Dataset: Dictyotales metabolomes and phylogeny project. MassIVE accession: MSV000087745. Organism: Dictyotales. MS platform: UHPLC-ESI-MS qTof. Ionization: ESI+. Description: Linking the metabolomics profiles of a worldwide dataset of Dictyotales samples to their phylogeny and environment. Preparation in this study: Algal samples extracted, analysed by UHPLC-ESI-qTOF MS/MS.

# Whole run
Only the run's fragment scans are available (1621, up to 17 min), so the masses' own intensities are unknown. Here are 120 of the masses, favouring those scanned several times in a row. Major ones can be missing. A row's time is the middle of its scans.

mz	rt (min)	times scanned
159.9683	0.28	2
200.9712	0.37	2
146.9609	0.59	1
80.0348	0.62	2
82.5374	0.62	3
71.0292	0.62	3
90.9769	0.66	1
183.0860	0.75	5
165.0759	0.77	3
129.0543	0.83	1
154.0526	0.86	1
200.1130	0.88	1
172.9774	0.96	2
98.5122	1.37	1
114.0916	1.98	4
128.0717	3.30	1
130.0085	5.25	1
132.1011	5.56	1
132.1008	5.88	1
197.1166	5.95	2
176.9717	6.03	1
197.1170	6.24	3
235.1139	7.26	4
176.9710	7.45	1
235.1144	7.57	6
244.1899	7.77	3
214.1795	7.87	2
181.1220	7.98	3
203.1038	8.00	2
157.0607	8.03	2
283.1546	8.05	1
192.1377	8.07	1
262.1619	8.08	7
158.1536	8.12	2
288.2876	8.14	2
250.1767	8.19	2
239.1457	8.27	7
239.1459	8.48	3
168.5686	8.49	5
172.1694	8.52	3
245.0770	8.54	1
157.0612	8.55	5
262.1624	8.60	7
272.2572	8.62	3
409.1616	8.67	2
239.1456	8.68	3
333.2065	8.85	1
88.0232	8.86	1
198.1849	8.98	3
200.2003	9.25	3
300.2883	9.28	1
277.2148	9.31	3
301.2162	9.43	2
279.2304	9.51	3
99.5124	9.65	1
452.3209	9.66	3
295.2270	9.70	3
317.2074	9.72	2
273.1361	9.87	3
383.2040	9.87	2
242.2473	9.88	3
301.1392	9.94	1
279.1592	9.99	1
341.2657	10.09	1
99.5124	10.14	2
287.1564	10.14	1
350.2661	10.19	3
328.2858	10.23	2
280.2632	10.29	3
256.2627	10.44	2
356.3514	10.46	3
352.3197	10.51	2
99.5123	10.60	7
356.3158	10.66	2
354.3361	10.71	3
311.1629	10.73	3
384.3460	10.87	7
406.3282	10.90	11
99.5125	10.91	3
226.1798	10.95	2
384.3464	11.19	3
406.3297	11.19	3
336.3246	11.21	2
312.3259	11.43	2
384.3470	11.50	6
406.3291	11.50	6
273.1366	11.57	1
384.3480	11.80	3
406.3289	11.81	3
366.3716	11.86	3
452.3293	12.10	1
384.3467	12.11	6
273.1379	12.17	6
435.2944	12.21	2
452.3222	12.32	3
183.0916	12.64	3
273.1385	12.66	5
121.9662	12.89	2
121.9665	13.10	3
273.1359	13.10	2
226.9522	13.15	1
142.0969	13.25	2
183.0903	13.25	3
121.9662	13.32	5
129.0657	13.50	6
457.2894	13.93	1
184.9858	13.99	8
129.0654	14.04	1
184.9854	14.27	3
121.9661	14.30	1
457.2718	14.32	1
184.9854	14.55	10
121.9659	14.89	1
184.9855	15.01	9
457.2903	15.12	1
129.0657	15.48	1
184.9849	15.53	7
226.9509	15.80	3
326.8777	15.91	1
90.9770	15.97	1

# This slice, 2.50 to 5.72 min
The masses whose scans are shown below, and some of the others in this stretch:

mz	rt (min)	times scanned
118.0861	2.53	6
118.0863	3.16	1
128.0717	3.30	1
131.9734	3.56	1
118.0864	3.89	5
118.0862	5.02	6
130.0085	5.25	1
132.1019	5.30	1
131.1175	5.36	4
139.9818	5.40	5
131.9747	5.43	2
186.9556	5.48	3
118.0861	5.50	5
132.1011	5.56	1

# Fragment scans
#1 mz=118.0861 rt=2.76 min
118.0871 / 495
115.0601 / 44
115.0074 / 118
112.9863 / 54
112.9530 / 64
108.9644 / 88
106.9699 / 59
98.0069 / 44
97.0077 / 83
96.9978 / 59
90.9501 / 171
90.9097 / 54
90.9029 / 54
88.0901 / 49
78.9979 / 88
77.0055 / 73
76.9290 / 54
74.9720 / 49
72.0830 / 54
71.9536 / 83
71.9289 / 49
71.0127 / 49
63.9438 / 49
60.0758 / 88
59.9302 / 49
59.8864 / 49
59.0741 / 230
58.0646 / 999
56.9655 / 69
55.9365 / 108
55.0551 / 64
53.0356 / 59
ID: Composition C5H12NO2+; not identified further. Class: Carboxylic acids and derivatives.
Assigned peaks:
55.0551: C4H7+
58.0646: C3H8N+
118.0871: precursor

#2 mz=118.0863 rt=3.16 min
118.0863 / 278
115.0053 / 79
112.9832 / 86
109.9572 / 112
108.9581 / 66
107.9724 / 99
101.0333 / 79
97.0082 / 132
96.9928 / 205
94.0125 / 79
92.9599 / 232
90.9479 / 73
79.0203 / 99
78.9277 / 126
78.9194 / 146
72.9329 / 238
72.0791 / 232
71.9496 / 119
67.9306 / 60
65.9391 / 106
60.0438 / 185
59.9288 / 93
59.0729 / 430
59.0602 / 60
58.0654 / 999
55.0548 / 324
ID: Composition C5H12NO2+; not identified further. Class: Carboxylic acids and derivatives.
Assigned peaks:
55.0548: C4H7+
58.0654: C3H8N+
60.0438: C2H6NO+
118.0863: precursor

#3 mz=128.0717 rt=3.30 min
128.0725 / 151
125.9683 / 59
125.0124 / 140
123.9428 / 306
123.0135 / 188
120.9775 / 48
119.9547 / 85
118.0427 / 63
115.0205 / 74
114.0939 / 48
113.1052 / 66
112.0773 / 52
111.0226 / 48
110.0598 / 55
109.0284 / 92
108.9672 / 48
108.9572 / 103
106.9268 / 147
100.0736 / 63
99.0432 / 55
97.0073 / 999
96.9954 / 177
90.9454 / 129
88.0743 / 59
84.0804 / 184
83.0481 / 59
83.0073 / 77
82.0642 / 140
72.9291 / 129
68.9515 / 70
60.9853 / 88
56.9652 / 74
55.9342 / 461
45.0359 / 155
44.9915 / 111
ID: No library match. Formula: undetermined. Small ions: 84.0804 C5H10N+. Commonly read as 84.0804 (lysine or pipecolate immonium), though other structures fit.

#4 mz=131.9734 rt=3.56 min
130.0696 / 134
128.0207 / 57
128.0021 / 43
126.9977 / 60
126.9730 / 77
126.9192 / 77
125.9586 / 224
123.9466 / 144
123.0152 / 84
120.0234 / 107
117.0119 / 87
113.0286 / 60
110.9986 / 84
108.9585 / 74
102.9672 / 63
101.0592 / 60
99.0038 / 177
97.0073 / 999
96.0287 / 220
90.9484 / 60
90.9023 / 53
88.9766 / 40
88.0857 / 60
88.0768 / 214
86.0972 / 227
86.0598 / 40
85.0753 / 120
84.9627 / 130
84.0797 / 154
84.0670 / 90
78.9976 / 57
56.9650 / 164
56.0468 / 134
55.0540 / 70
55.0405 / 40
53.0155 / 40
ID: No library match. Formula: undetermined.

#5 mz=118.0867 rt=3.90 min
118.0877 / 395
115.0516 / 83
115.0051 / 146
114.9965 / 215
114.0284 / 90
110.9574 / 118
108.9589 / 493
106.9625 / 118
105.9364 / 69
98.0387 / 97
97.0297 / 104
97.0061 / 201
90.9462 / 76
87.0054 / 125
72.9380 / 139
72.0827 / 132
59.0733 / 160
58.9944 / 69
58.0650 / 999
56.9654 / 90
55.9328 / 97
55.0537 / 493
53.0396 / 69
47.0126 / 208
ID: Composition C5H12NO2+; not identified further.
Assigned peaks:
47.0126: CH3O2+
53.0396: C4H5+
55.0537: C4H7+
58.0650: C3H8N+

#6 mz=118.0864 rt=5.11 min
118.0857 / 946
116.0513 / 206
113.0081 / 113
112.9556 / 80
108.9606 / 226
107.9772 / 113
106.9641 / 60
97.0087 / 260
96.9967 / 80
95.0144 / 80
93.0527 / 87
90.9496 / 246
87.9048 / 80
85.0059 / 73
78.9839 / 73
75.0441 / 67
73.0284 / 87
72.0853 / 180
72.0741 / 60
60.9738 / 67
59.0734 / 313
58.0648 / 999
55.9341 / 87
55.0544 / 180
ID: Composition C5H12NO2+; not identified further.
Assigned peaks:
55.0544: C4H7+
58.0648: C3H8N+
73.0284: C3H5O2+
75.0441: C3H7O2+
118.0857: precursor

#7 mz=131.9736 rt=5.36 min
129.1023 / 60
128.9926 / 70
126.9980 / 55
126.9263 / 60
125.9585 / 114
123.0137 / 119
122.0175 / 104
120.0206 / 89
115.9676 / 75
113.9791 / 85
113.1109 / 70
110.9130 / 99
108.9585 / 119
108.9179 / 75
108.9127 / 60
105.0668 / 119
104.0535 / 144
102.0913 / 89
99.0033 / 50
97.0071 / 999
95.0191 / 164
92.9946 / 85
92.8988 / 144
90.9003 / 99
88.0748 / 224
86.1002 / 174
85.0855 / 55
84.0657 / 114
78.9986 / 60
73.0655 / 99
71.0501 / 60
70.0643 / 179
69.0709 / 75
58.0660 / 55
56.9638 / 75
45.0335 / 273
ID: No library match. Formula: undetermined.

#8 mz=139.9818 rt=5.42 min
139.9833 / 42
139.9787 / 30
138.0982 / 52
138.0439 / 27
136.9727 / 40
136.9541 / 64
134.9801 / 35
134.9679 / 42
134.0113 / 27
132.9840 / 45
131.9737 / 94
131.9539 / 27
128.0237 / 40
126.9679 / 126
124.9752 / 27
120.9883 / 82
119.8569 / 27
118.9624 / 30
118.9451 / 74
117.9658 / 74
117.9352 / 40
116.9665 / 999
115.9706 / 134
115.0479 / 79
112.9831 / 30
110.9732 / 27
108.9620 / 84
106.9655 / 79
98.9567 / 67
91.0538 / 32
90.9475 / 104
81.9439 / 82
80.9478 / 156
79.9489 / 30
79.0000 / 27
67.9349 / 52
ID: Reads as inorganic or metal-containing ion.

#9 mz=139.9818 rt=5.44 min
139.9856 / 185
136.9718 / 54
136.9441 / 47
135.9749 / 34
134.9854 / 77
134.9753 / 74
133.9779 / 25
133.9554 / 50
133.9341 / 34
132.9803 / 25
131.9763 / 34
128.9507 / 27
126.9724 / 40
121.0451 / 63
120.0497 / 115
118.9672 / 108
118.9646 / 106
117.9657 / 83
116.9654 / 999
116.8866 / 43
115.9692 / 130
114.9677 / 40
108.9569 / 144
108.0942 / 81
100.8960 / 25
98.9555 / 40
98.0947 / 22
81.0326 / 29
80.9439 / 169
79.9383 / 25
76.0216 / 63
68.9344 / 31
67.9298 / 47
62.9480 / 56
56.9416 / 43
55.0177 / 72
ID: Reads as inorganic or metal-containing ion.

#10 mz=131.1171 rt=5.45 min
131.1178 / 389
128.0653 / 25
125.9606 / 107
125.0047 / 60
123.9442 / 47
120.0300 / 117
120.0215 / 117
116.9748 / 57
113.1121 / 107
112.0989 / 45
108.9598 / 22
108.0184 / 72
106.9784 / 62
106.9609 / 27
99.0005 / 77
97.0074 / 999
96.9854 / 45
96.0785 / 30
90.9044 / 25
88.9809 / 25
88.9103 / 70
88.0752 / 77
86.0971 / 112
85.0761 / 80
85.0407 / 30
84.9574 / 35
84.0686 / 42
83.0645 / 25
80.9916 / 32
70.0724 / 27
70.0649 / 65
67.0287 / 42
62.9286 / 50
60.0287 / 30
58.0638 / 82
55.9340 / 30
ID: Tentative composition C6H15N2O+. A better scan would help confirm this. Some main peaks are unassigned, so the spectrum may be mixed.

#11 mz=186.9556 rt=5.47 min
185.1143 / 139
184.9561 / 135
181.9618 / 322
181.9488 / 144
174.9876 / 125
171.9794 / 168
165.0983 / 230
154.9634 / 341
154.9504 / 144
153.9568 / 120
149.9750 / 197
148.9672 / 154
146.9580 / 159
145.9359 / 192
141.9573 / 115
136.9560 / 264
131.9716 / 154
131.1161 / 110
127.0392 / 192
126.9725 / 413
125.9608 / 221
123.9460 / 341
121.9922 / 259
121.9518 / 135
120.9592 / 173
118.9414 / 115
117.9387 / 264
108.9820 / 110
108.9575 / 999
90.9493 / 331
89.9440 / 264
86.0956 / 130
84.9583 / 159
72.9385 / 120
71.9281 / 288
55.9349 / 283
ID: Reads as inorganic or metal-containing ion.

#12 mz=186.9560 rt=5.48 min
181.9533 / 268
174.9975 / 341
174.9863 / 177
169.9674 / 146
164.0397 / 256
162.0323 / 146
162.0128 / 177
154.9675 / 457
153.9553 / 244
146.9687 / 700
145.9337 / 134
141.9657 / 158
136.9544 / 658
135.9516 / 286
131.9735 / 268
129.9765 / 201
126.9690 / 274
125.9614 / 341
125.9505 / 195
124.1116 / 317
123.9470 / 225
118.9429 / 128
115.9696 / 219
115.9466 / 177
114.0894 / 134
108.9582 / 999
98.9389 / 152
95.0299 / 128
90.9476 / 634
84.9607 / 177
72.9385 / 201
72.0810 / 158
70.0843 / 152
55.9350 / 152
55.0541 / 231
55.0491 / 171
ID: Reads as inorganic or metal-containing ion.

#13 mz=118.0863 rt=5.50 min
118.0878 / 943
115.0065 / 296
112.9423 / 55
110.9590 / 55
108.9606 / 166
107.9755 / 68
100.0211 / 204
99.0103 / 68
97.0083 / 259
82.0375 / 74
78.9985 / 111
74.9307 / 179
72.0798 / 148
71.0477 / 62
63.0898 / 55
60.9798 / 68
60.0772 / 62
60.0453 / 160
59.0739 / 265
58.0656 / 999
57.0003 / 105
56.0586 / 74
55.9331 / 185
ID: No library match. Formula: undetermined. Mass differences fit C2H4O2 to 58.0656. Small ions: 60.0453 C2H6NO+, 58.0656 C3H8N+.

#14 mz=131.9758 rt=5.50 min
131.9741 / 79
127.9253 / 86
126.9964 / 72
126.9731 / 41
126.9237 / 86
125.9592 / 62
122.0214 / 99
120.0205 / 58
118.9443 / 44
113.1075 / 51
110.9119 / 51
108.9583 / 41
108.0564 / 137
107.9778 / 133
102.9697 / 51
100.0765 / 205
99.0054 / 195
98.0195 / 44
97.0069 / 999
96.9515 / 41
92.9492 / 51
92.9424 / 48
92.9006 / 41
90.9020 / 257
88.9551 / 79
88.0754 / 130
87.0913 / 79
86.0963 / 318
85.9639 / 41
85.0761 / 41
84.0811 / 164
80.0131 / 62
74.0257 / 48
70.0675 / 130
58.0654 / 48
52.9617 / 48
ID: Tentative composition C3ClFN3+. Some main peaks are unassigned, so the spectrum may be mixed.

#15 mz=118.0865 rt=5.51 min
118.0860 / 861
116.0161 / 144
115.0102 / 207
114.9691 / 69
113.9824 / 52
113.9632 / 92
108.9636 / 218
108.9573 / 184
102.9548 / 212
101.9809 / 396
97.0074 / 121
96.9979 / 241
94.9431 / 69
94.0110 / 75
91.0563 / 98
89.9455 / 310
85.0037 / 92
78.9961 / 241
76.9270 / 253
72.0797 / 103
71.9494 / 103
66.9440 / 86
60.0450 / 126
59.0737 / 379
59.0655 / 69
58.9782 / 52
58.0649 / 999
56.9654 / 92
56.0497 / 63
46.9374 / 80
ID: Tentative composition C5H12NO2+. Some main peaks are unassigned, so the spectrum may be mixed.

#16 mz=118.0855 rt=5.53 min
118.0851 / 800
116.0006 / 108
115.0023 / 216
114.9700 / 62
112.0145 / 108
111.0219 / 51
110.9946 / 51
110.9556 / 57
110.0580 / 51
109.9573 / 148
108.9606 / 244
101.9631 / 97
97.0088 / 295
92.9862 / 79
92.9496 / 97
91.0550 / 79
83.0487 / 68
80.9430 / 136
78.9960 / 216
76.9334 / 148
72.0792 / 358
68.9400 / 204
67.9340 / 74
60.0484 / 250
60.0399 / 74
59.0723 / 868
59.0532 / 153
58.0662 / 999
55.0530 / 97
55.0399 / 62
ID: Tentative composition C5H12NO2+.

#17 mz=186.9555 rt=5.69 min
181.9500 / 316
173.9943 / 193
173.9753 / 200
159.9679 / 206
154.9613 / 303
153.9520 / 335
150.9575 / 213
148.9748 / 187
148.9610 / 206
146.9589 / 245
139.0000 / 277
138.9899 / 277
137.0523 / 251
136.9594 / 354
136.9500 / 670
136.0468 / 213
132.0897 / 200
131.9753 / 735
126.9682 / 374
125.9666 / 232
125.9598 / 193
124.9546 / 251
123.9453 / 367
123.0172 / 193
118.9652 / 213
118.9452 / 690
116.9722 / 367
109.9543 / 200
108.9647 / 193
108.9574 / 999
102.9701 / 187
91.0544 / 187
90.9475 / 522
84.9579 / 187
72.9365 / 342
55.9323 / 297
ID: Reads as inorganic or metal-containing ion.

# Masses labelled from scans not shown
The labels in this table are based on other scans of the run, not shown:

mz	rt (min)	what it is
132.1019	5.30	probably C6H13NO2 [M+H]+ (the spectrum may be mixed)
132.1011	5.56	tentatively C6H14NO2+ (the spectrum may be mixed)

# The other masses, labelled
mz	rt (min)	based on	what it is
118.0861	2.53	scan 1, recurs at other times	C5H12NO2+ (perhaps background, or a peak's tail)
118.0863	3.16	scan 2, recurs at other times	C5H12NO2+ (perhaps background, or a peak's tail)
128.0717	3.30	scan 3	not assigned
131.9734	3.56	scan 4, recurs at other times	not assigned (perhaps background, or a peak's tail)
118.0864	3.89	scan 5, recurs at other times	C5H12NO2+ (perhaps background, or a peak's tail)
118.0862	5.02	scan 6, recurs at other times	C5H12NO2+ (perhaps background, or a peak's tail)
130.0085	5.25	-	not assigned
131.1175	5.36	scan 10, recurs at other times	tentatively C6H15N2O+ (the spectrum may be mixed) (perhaps background, or a peak's tail)
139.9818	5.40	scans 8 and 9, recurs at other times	probably an inorganic or metal-containing ion (perhaps background, or a peak's tail)
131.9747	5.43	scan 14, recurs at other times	tentatively C3ClFN3+ (the spectrum may be mixed) (perhaps background, or a peak's tail)
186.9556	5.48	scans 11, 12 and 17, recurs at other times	probably an inorganic or metal-containing ion (perhaps background, or a peak's tail)
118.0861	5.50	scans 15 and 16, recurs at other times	tentatively C5H12NO2+ (the spectrum may be mixed) (perhaps background, or a peak's tail)